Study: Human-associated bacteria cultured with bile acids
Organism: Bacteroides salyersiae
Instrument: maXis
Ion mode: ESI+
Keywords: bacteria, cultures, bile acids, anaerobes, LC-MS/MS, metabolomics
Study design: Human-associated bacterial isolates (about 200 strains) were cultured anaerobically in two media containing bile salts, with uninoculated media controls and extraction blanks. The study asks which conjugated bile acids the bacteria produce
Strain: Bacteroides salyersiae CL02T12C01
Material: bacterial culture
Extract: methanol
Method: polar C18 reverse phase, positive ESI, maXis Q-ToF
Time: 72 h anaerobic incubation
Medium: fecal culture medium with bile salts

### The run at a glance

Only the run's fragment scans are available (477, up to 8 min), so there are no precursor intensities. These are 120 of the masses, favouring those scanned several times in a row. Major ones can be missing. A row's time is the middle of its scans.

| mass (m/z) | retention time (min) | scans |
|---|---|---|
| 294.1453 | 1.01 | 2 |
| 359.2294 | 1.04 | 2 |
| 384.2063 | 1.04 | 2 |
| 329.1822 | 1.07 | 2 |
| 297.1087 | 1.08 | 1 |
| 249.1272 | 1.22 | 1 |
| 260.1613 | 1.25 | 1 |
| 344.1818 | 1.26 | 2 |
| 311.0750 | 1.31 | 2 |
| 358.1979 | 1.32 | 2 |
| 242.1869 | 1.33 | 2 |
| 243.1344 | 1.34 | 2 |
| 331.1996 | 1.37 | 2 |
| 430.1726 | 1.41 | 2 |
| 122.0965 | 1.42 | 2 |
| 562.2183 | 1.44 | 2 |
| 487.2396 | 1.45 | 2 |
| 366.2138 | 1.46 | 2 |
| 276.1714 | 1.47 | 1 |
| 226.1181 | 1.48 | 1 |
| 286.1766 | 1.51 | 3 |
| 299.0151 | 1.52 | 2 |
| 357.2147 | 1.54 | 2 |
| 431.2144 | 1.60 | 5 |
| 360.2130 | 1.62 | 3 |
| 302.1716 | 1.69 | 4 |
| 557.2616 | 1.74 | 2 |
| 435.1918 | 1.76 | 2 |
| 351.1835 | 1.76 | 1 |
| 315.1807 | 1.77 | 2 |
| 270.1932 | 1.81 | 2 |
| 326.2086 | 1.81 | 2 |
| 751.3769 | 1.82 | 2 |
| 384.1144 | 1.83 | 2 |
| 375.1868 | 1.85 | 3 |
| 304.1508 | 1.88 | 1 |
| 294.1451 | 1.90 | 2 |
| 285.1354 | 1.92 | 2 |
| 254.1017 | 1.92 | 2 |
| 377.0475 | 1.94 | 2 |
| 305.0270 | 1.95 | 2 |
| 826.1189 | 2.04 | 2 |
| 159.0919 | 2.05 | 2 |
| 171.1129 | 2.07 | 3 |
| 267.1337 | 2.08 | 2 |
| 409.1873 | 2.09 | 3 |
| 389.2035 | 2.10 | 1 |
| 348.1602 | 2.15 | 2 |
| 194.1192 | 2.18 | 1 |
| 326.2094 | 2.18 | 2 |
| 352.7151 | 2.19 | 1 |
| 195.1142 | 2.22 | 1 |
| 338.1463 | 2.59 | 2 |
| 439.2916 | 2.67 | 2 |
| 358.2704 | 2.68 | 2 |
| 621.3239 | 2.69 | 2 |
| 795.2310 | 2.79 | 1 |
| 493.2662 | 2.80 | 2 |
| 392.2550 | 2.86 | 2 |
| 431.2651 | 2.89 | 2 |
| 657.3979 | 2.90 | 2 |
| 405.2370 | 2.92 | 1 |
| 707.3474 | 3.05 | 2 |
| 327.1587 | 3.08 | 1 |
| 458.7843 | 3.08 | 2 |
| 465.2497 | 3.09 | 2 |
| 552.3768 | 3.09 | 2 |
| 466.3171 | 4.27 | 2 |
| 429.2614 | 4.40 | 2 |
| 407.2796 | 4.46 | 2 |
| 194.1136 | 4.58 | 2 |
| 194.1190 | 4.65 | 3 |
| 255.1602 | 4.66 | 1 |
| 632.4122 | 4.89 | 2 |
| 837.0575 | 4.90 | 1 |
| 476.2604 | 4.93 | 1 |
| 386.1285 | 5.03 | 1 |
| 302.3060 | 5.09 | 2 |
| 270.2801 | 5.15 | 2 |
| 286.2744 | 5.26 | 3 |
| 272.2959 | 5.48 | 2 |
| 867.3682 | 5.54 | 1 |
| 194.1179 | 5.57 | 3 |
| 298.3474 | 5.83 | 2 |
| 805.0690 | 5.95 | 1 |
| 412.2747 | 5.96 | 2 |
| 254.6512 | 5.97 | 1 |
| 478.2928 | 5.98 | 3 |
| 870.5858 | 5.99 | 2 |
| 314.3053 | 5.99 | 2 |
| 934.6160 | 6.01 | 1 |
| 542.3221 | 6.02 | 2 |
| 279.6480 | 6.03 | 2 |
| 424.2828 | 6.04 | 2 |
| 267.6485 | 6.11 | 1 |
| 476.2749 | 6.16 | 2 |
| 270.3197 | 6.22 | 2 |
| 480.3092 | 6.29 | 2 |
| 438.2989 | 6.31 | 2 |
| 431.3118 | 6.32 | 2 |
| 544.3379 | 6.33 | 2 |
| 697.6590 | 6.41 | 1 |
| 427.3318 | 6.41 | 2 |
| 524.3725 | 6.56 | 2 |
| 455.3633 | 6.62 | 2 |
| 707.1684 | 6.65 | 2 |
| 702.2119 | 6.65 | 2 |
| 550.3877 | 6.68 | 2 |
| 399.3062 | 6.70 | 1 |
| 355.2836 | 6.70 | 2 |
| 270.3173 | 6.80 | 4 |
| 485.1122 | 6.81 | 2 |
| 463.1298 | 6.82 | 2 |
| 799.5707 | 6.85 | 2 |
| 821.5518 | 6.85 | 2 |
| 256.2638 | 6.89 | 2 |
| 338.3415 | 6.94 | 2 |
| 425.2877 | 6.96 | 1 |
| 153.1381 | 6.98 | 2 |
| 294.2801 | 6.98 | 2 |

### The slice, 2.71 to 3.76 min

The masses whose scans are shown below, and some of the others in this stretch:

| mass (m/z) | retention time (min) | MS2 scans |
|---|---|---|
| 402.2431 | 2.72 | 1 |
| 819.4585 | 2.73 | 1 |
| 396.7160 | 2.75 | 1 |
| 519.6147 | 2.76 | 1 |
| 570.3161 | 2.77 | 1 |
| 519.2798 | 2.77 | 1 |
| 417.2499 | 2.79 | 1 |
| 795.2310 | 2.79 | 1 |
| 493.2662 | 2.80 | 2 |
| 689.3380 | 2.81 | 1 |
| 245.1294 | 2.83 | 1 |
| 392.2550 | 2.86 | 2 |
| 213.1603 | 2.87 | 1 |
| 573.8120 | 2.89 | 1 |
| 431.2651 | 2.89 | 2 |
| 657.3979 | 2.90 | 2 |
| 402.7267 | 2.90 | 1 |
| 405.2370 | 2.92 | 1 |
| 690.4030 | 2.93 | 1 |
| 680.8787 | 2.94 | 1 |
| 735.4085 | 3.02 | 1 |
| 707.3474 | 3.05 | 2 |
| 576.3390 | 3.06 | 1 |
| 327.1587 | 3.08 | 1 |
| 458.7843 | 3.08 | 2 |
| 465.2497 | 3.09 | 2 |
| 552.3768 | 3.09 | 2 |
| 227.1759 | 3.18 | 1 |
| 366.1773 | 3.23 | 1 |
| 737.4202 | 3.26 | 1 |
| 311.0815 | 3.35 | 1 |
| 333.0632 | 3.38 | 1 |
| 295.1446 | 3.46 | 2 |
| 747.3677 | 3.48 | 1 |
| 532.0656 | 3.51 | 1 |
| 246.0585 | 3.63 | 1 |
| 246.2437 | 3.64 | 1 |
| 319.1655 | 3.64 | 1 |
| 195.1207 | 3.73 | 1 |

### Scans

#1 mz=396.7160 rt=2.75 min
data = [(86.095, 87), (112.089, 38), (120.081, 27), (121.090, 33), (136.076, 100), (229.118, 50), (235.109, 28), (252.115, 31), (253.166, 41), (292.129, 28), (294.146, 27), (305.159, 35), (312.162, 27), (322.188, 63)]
Fragments with one fitting formula: 136.076 C8H10NO+, 120.081 C8H10N+. Often a marker: 136.076 (tyrosine immonium), 120.081 (phenylalanine immonium); isomers are possible.

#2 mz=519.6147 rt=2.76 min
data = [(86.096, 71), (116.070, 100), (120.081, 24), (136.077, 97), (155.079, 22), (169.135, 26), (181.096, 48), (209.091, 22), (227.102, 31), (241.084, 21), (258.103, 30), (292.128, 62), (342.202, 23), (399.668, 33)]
Fragments with one fitting formula: 120.081 C8H10N+, 116.070 C5H10NO2+, 86.096 C5H12N+. Often a marker: 120.081 (phenylalanine immonium), 86.096 (leucine or isoleucine immonium); isomers are possible.

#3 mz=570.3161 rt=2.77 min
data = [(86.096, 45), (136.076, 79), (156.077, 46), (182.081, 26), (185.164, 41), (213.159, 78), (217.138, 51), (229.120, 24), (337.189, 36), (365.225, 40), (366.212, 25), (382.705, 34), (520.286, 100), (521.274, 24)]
Fragments with one fitting formula: 136.076 C8H10NO+, 86.096 C5H12N+. Often a marker: 136.076 (tyrosine immonium), 86.096 (leucine or isoleucine immonium); isomers are possible.

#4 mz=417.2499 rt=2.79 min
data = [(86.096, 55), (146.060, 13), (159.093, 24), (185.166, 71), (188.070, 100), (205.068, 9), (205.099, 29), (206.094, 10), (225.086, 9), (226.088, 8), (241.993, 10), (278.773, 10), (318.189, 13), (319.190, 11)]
Likely formula C22H32N4O4 ([M+H]+, ion C22H33N4O4+). (p = 0.83).
Peak formulas, by exact mass:
- 86.096: C5H12N+
- 146.060: C9H8NO+
- 188.070: C11H10NO2+
- 206.094: C12H14O3+•
- 225.086: C10H13N2O4+ (loss of C12H20N2)
Structure candidates for C22H32N4O4 [M+H]+, most likely first:
- 0.21 CC(C)CC(N)C(=O)NC(C(=O)NC(Cc1c[nH]c2ccccc12)C(=O)O)C(C)C
- 0.14 CC(C)CC(NC(=O)C(N)C(C)C)C(=O)NC(Cc1c[nH]c2ccccc12)C(=O)O
- 0.12 CCC(C)C(N)C(=O)NC(C(=O)NC(Cc1c[nH]c2ccccc12)C(=O)O)C(C)C
- 0.12 CCC(C)C(NC(=O)C(N)C(C)C)C(=O)NC(Cc1c[nH]c2ccccc12)C(=O)O
- 0.41 not listed

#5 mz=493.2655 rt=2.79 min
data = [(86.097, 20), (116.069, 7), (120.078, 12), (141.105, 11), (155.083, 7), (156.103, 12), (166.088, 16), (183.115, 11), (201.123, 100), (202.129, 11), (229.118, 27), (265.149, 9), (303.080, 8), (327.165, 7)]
Likely formula C24H36N4O7 ([M+H]+, ion C24H37N4O7+). (p = 0.87). Class: Polypeptides.
Peak formulas, by exact mass:
- 86.097: C5H12N+
- 201.123: C9H17N2O3+
- 229.118: C10H17N2O4+
- 265.149: C9H21N4O5+
- 327.165: C14H23N4O5+ (loss of C10H14O2)
Structure candidates for C24H36N4O7 [M+H]+, most likely first:
- 0.08 CCC(C)C(NC(=O)C(N)CC(=O)O)C(=O)NC(C(=O)NC(Cc1ccccc1)C(=O)O)C(C)C (in silico)
- 0.03 CC(C)CC(NC(=O)C(N)CC(=O)O)C(=O)NC(C(=O)NC(Cc1ccccc1)C(=O)O)C(C)C (in silico)
- 0.89 not listed

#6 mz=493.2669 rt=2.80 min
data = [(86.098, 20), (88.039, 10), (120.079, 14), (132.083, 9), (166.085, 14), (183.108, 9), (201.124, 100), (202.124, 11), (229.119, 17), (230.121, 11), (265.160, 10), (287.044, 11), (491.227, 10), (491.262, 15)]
Ion formula probably C24H37N4O7+. (p = 0.78).
Peak formulas, by exact mass:
- 88.039: C3H6NO2+
- 166.085: C7H10N4O+•
- 183.108: C4H15N4O4+
- 201.124: C9H17N2O3+
- 229.119: C10H17N2O4+
- 265.160: C19H21O+
Structure candidates for C24H36N4O7 [M+H]+, most likely first:
- 0.21 Asp-Leu-Phe-Val, CC(C)CC(NC(=O)C(N)CC(=O)O)C(=O)NC(Cc1ccccc1)C(=O)NC(C(=O)O)C(C)C
- 0.79 not listed

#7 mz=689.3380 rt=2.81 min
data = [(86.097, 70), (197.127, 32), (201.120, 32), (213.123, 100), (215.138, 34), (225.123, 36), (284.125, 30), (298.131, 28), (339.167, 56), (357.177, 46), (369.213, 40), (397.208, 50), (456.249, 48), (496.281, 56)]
Fragments with one fitting formula: 86.097 C5H12N+. Often a marker: 86.097 (leucine or isoleucine immonium); isomers are possible.

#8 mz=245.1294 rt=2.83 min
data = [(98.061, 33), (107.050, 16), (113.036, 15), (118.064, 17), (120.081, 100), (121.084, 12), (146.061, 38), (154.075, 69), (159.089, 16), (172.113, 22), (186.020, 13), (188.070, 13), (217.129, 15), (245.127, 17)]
The ion is C14H17N2O2+.

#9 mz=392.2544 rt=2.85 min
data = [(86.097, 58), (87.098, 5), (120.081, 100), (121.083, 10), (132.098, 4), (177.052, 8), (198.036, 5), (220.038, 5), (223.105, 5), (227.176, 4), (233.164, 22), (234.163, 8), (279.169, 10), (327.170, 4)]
Tentatively Phe-Leu-Ile, CCC(C)C(NC(=O)C(CC(C)C)NC(=O)C(N)Cc1ccccc1)C(=O)O or a related isomer (C21H33N3O4, [M+H]+). (p = 0.52).
Peak formulas, by exact mass:
- 86.097: C5H12N+
- 120.081: C8H10N+
- 233.164: C14H21N2O+ (loss of C7H13NO3)
- 279.169: C15H23N2O3+ (loss of C6H11NO)

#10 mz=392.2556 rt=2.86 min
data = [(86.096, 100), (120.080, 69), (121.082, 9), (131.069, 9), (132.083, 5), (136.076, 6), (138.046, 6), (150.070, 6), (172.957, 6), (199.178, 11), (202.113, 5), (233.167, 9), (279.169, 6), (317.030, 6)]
Ion formula probably C21H34N3O4+. (p = 0.57).
Peak formulas, by exact mass:
- 86.096: C5H12N+
- 120.080: C8H10N+
- 136.076: C8H10NO+
- 279.169: C15H23N2O3+ (loss of C6H11NO)
Structure candidates for C21H33N3O4 [M+H]+, most likely first:
- 0.14 Leu-Phe-Leu, CC(C)CC(N)C(=O)NC(Cc1ccccc1)C(=O)NC(CC(C)C)C(=O)O
- 0.10 Leu-Leu-Phe, CC(C)CC(N)C(=O)NC(CC(C)C)C(=O)NC(Cc1ccccc1)C(=O)O
- 0.07 Ile-Phe-Leu, CCC(C)C(N)C(=O)NC(Cc1ccccc1)C(=O)NC(CC(C)C)C(=O)O
- 0.05 Ile-Phe-Ile, CCC(C)C(N)C(=O)NC(Cc1ccccc1)C(=O)NC(C(=O)O)C(C)CC
- 0.04 Leu-Phe-Ile, CCC(C)C(NC(=O)C(Cc1ccccc1)NC(=O)C(N)CC(C)C)C(=O)O
- 0.60 not listed

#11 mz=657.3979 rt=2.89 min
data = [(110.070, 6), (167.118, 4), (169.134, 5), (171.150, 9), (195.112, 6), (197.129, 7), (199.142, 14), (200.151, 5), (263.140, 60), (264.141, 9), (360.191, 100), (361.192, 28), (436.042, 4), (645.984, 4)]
Tentatively CC(C)C(N)C(=O)NC(C(=O)NC(C(=O)N1CCCC1C(=O)N1CCCC1C(=O)NC(Cc1ccccc1)C(=O)O)C(C)C)C(C)C or a related isomer (C34H52N6O7, [M+H]+). (p = 0.69). Class: Polypeptides.
Peak formulas, by exact mass:
- 167.118: C9H15N2O+
- 169.134: C9H17N2O+
- 171.150: C9H19N2O+
- 195.112: C10H15N2O2+
- 197.129: C10H17N2O2+
- 200.151: C8H18N5O+
- 263.140: C14H19N2O3+
- 360.191: C19H26N3O4+

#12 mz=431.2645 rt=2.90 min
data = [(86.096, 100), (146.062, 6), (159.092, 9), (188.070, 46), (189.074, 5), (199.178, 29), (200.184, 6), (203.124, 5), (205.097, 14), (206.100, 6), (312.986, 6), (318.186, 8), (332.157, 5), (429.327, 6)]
Ion formula probably C23H35N4O4+. (p = 0.78).
Peak formulas, by exact mass:
- 86.096: C5H12N+
- 159.092: C10H11N2+
- 188.070: C11H10NO2+
- 205.097: C11H13N2O2+
- 318.186: C22H24NO+

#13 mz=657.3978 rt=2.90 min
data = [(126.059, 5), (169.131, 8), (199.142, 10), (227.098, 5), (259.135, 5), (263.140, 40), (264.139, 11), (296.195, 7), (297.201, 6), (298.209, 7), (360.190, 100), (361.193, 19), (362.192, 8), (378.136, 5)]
Tentatively CC(C)C(N)C(=O)NC(C(=O)NC(C(=O)N1CCCC1C(=O)N1CCCC1C(=O)NC(Cc1ccccc1)C(=O)O)C(C)C)C(C)C or a related isomer (C34H52N6O7, [M+H]+). (p = 0.67). Class: Polypeptides.
Peak formulas, by exact mass:
- 227.098: C5H15N4O6+
- 263.140: C14H19N2O3+
- 264.139: C18H18NO+
- 297.201: C12H29N2O6+
- 298.209: C10H28N5O5+

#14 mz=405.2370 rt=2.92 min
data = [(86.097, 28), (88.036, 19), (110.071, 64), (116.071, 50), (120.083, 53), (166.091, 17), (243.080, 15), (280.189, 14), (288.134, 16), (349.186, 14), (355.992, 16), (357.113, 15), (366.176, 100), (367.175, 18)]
Fragments with one fitting formula: 116.071 C5H10NO2+, 86.097 C5H12N+. Often a marker: 86.097 (leucine or isoleucine immonium); isomers are possible.

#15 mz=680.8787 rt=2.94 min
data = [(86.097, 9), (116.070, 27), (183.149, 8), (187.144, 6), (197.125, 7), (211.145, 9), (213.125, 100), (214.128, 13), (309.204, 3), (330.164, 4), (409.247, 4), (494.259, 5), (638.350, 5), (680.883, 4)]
Fragments with one fitting formula: 116.070 C5H10NO2+, 86.097 C5H12N+.

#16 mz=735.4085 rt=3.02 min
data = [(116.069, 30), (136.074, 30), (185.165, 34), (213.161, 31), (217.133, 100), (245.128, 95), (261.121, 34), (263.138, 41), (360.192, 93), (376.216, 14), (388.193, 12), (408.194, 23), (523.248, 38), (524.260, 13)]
Tentatively CC(C)CC(N)C(=O)NC(C(=O)NC(Cc1ccc(O)cc1)C(=O)N1CCCC1C(=O)NC(Cc1ccccc1)C(=O)N1CCCC1C(=O)O)C(C)C or a related isomer (C39H54N6O8, [M+H]+). (p = 0.52). Class: Polypeptides.
Peak formulas, by exact mass:
- 136.074: C6H8N4+•
- 185.165: C10H21N2O+
- 213.161: C11H21N2O2+
- 217.133: C13H17N2O+
- 245.128: C14H17N2O2+
- 263.138: C14H19N2O3+
- 360.192: C19H26N3O4+
- 376.216: C24H28N2O2+•
- 523.248: C23H35N6O8+
Structure candidates for C39H54N6O8 [M+H]+, most likely first:
- 0.38 CC(C)CC(N)C(=O)NC(C(=O)NC(Cc1ccc(O)cc1)C(=O)N1CCCC1C(=O)NC(Cc1ccccc1)C(=O)N1CCCC1C(=O)O)C(C)C
- 0.03 CCC(C)C(NC(=O)C(N)C(C)C)C(=O)NC(Cc1ccc(O)cc1)C(=O)N1CCCC1C(=O)NC(Cc1ccccc1)C(=O)N1CCCC1C(=O)O (in silico)
- 0.59 not listed

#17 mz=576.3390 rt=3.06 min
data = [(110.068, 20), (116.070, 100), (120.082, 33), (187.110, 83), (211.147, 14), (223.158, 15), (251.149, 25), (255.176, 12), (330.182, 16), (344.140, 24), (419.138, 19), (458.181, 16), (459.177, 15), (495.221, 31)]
Ion formula probably C29H46N5O7+. A better scan would help confirm this. (p = 0.77).
Peak formulas, by exact mass:
- 116.070: C5H10NO2+
- 120.082: C8H10N+
- 187.110: C11H13N3+•
- 211.147: C16H19+
- 330.182: C18H24N3O3+
Structure candidates for C29H45N5O7 [M+H]+, most likely first:
- 0.07 CCC(C)C(NC(=O)C(Cc1ccccc1)NC(=O)C(CC(C)C)NC(=O)C(N)CO)C(=O)N1CCCC1C(=O)O (in silico)
- 0.03 CCC(C)C(NC(=O)C(N)Cc1ccccc1)C(=O)NC(CO)C(=O)NC(C(=O)N1CCCC1C(=O)O)C(C)CC (in silico)
- 0.90 not listed

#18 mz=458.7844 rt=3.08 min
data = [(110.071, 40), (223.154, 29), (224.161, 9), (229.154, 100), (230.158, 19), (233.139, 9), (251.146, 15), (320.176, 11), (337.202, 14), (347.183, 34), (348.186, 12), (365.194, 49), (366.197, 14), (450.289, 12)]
Fragments with one fitting formula: 110.071 C5H8N3+. Often a marker: 110.071 (histidine immonium); isomers are possible.

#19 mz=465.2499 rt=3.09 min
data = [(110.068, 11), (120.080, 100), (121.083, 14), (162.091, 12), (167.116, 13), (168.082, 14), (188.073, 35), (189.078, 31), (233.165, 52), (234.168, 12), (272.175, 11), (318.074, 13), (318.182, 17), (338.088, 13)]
Ion formula probably C26H33N4O4+. (p = 0.68).
Peak formulas, by exact mass:
- 120.080: C8H10N+
- 162.091: C10H12NO+
- 233.165: C14H21N2O+
- 272.175: C16H22N3O+ (loss of C10H11NO3)
- 318.182: C17H24N3O3+ (loss of C9H9NO)
Structure candidates for C26H32N4O4 [M+H]+, most likely first:
- 0.22 CC(C)CC(NC(=O)C(N)Cc1ccccc1)C(=O)NC(Cc1c[nH]c2ccccc12)C(=O)O
- 0.14 CC(C)CC(N)C(=O)NC(Cc1ccccc1)C(=O)NC(Cc1c[nH]c2ccccc12)C(=O)O
- 0.13 CCC(C)C(NC(=O)C(N)Cc1ccccc1)C(=O)NC(Cc1c[nH]c2ccccc12)C(=O)O
- 0.51 not listed

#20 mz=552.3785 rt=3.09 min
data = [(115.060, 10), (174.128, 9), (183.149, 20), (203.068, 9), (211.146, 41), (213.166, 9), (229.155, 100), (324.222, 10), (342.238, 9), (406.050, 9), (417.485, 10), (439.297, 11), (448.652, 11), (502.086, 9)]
Ion formula probably C28H50N5O6+. (p = 0.56).
Peak formulas, by exact mass:
- 174.128: C12H16N+
- 183.149: C10H19N2O+
- 229.155: C11H21N2O3+
- 342.238: C17H32N3O4+
- 439.297: C27H39N2O3+
Structure candidates for C28H49N5O6 [M+H]+, most likely first:
- 0.11 CCC(C)C(N)C(=O)N1CCCC1C(=O)NC(C(=O)N1CCCC1C(=O)NC(C(=O)O)C(C)CC)C(C)CC (in silico)
- 0.89 not listed

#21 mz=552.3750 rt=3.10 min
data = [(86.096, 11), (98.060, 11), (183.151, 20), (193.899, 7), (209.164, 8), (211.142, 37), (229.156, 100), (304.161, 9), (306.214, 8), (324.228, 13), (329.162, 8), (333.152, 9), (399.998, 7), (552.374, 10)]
Likely formula C28H49N5O6 ([M+H]+, ion C28H50N5O6+). (p = 0.74). Class: Carboxylic acids and derivatives.
Peak formulas, by exact mass:
- 86.096: C5H12N+
- 98.060: C5H8NO+
- 211.142: C9H17N5O+•
- 229.156: C14H19N3+•
- 304.161: C11H22N5O5+
- 306.214: C12H28N5O4+
- 324.228: C17H30N3O3+
- 552.374: C28H50N5O6+ precursor
Structure candidates for C28H49N5O6 [M+H]+, most likely first:
- 0.20 CCC(C)C(N)C(=O)N1CCCC1C(=O)NC(C(=O)N1CCCC1C(=O)NC(C(=O)O)C(C)CC)C(C)CC (in silico)
- 0.80 not listed

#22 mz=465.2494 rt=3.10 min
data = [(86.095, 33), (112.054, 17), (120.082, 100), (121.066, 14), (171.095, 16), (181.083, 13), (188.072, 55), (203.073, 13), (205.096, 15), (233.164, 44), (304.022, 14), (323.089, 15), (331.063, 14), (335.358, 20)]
Ion formula probably C26H33N4O4+.

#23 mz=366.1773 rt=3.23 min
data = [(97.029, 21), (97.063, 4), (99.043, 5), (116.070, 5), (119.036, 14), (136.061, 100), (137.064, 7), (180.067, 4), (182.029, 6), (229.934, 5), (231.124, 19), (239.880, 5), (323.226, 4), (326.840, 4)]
Ion formula probably C16H24N5O5+. (p = 0.70).
Peak formulas, by exact mass:
- 97.029: C5H5O2+
- 99.043: C5H7O2+
- 116.070: C5H10NO2+
- 119.036: C5H3N4+
Structure candidates for C16H23N5O5 [M+H]+, most likely first:
- 0.22 CCCCCC(=O)OCC1OC(n2cnc3c(N)ncnc32)C(O)C1O
- 0.07 CC(C)(C)CC(=O)OCC1OC(n2cnc3c(N)ncnc32)C(O)C1O
- 0.71 not listed

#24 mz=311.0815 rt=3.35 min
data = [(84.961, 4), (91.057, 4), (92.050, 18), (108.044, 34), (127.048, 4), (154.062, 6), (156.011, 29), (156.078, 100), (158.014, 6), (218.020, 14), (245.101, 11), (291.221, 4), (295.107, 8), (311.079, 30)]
C12H14N4O4S, [M+H]+: Sulfadimethoxine or an isomer (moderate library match). COc1cc(NS(=O)(=O)c2ccc(N)cc2)nc(OC)n1 The spectrum does not separate it from Sulfadoxine (COc1ncnc(NS(=O)(=O)c2ccc(N)cc2)c1OC). Belongs to Benzene and substituted derivatives.
Peak formulas, by exact mass:
- 92.050: C6H6N+
- 108.044: C6H6NO+
- 156.011: C6H6NO2S+ (loss of C6H9N3O2)
- 156.078: C6H10N3O2+ (loss of C6H5NO2S)
- 311.079: C12H15N4O4S+ precursor

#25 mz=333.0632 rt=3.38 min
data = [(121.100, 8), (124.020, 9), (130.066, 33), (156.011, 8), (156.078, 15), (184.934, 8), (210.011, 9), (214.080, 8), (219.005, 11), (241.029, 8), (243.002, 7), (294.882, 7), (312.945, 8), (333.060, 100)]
Appears at about the same time as scan 24, and together they fit one molecule, C12H14N4O4S, as [M+H]+ there and [M+Na]+ here. So this ion is probably C12H14N4NaO4S+.

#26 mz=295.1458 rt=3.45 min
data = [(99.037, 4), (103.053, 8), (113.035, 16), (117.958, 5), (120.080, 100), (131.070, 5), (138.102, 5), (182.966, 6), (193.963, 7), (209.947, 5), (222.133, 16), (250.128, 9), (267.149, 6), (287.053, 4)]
Ion formula probably C18H19N2O2+. A better scan would help confirm this.

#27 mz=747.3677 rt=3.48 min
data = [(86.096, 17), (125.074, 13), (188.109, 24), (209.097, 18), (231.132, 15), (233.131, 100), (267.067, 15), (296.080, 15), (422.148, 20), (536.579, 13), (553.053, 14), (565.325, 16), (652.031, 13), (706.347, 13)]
Ion formula probably C39H51N6O9+. A better scan would help confirm this.

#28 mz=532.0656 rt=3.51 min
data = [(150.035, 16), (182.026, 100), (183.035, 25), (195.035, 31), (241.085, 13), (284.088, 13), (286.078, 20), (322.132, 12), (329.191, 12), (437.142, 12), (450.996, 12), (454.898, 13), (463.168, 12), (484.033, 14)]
Unassigned.

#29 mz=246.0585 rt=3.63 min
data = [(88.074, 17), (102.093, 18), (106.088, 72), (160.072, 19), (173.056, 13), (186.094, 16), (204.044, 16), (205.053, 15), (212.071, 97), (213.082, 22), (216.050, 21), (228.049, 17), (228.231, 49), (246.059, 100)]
Ion formula probably C13H12NO2S+. A better scan would help confirm this.

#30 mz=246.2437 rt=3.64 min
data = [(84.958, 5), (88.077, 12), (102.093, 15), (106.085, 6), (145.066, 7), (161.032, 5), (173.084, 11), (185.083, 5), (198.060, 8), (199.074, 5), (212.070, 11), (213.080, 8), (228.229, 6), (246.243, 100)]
Ion formula probably C14H32NO2+.

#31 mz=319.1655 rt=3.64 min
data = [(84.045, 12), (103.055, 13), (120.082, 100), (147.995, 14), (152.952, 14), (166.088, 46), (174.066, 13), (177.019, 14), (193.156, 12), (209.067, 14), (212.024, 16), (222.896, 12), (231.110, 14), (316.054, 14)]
Fragments with one fitting formula: 103.055 C8H7+, 84.045 C4H6NO+.

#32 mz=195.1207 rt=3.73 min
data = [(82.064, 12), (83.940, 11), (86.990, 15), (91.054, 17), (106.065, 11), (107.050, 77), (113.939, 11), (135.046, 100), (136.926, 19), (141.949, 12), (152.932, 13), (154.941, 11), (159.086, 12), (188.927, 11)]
Ion formula probably C11H16NO2+. What was isolated is the M+1 isotope of that ion.

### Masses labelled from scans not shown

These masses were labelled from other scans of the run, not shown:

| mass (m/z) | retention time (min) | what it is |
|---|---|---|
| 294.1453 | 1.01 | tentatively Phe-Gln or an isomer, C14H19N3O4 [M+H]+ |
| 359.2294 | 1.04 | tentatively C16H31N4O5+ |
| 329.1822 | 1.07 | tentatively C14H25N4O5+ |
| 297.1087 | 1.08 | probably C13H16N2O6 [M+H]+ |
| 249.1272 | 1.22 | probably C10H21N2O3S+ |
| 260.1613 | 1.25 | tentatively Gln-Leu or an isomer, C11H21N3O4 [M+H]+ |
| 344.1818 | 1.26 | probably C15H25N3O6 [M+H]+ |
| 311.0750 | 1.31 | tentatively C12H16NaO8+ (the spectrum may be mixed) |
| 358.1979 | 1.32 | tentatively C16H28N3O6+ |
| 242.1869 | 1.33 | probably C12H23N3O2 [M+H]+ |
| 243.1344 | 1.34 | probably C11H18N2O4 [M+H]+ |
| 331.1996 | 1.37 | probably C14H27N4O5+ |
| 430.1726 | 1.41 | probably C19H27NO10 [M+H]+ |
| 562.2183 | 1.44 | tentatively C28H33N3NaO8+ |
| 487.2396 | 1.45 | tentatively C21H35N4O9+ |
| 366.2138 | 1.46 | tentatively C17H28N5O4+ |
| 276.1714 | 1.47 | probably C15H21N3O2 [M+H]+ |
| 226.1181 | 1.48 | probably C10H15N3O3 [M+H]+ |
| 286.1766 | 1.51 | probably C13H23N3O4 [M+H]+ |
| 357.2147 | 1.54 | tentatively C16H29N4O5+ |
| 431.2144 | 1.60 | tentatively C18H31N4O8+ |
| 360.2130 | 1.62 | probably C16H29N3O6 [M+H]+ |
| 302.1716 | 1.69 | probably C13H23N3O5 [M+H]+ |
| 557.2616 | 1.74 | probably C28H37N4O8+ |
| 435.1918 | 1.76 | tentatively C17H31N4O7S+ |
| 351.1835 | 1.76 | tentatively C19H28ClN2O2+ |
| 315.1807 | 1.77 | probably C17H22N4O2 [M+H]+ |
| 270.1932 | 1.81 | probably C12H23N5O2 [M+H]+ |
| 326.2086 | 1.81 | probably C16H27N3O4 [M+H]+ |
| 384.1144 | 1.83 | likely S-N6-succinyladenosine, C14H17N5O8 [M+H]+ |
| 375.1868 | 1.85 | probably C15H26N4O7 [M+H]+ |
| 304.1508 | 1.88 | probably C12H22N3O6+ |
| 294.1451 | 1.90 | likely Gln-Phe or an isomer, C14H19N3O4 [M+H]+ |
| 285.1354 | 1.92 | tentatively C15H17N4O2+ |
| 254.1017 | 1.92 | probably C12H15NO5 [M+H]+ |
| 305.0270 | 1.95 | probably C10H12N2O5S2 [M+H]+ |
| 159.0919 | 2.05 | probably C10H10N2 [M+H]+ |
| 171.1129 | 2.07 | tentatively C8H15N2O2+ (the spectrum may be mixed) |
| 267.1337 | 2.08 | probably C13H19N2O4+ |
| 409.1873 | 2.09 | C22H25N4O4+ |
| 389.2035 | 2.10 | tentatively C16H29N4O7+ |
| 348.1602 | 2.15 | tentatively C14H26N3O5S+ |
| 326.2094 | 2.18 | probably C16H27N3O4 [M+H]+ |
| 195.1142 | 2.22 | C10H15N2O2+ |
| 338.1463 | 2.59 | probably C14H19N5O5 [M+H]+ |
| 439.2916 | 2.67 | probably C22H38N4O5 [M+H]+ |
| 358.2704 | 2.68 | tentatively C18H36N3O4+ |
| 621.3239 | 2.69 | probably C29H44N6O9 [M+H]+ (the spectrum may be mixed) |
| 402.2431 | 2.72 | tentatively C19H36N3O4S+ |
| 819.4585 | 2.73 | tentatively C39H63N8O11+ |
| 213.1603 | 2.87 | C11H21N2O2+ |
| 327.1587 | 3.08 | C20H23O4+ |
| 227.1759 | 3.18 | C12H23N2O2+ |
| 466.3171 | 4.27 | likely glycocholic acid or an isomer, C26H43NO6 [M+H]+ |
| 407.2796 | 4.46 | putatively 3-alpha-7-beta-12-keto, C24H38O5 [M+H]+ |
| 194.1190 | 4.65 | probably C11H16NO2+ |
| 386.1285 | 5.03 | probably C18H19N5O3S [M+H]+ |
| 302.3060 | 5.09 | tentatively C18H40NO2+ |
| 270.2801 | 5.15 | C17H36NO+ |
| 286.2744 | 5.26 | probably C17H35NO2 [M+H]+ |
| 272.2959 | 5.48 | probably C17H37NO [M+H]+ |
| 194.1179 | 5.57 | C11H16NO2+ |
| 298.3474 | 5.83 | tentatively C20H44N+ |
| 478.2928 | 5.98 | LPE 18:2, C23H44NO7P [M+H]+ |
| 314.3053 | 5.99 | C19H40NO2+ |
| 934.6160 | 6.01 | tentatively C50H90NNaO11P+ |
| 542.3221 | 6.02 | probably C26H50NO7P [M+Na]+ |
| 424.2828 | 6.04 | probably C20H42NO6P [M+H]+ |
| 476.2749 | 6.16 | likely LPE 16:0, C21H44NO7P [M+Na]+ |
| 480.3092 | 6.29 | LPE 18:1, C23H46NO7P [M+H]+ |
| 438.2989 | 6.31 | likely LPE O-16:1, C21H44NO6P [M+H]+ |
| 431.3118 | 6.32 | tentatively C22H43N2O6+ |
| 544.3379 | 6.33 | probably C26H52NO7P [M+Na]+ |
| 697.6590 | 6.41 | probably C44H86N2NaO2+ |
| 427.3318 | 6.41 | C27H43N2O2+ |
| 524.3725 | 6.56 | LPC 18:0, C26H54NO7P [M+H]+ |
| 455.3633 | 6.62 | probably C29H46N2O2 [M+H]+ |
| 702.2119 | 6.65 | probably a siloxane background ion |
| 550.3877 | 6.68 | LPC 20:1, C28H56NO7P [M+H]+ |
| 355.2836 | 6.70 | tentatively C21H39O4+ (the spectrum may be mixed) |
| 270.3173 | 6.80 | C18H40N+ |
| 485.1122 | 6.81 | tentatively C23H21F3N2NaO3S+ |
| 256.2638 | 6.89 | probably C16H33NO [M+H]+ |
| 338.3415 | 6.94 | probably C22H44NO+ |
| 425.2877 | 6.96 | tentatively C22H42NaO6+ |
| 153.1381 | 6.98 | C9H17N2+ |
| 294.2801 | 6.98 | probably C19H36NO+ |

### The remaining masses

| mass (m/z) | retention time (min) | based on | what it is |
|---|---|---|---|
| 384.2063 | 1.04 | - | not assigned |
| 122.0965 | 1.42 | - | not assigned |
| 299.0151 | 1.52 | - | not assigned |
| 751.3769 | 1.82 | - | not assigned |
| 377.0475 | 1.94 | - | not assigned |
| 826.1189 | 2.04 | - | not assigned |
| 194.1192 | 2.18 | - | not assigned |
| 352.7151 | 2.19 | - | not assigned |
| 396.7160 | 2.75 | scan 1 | not assigned |
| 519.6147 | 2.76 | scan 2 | not assigned |
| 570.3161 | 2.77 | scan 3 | not assigned |
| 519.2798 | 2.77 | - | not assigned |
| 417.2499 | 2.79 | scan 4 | probably C22H32N4O4 [M+H]+ |
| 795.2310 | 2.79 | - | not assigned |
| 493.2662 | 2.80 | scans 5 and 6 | probably C24H36N4O7 [M+H]+ |
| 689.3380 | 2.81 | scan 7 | not assigned |
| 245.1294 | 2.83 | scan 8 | probably C14H17N2O2+ |
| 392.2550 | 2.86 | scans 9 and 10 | tentatively Phe-Leu-Ile or an isomer, C21H33N3O4 [M+H]+ |
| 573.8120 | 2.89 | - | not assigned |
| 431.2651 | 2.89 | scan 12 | tentatively C23H35N4O4+ |
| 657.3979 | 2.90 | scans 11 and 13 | tentatively CC(C)C(N)C(=O)NC(C(=O)NC(C(=O)N1CCCC1C(=O)N1CCCC1C(=O)NC(Cc1ccccc1)C(=O)O)C(C)C)C(C)C or an isomer, C34H52N6O7 [M+H]+ |
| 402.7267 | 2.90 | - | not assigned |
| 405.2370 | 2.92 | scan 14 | not assigned |
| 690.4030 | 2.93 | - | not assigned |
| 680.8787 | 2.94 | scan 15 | not assigned |
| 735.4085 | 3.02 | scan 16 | tentatively CC(C)CC(N)C(=O)NC(C(=O)NC(Cc1ccc(O)cc1)C(=O)N1CCCC1C(=O)NC(Cc1ccccc1)C(=O)N1CCCC1C(=O)O)C(C)C or an isomer, C39H54N6O8 [M+H]+ |
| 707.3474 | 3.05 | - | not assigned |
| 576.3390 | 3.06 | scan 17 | tentatively C29H46N5O7+ |
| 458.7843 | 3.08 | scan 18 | not assigned |
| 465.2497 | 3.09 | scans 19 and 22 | tentatively C26H33N4O4+ |
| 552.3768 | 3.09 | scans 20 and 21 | probably C28H49N5O6 [M+H]+ |
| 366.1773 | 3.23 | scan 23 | tentatively C16H24N5O5+ |
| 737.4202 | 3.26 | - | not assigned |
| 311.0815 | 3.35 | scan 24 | tentatively Sulfadimethoxine or an isomer, C12H14N4O4S [M+H]+, often an added standard |
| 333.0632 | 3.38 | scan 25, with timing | probably [M+Na]+ of the molecule that gives 311.0815 (tentatively Sulfadimethoxine or an isomer), often an added standard |
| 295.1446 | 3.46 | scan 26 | tentatively C18H19N2O2+ |
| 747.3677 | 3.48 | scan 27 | tentatively C39H51N6O9+ |
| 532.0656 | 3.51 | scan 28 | not assigned |
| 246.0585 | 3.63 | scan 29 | tentatively C13H12NO2S+ |
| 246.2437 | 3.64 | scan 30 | tentatively C14H32NO2+ |
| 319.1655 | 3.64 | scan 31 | not assigned |
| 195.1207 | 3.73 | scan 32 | perhaps an isotope peak of C11H16NO2+ |
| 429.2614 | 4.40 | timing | probably [M+Na]+ of the molecule that gives 407.2796 (putatively 3-alpha-7-beta-12-keto) |
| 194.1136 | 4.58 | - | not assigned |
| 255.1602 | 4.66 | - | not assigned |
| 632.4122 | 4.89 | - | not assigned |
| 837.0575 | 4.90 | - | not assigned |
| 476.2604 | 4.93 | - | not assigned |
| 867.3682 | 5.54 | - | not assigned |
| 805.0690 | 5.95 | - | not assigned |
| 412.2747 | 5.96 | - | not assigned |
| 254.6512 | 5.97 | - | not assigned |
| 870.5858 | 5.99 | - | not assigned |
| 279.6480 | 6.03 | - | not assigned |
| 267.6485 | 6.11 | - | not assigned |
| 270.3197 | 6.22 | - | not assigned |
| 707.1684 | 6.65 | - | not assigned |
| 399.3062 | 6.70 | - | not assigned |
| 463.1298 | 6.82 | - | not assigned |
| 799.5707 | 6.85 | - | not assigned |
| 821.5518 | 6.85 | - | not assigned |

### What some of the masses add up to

- At 3.35 min, 2 masses probably come from one molecule, tentatively Sulfadimethoxine or an isomer (C12H14N4O4S), often an added standard: 311.0815 [M+H]+ and 333.0632 [M+Na]+.
- At 4.46 min, 2 masses probably come from one molecule, putatively 3-alpha-7-beta-12-keto (C24H38O5): 407.2796 [M+H]+ and 429.2614 [M+Na]+.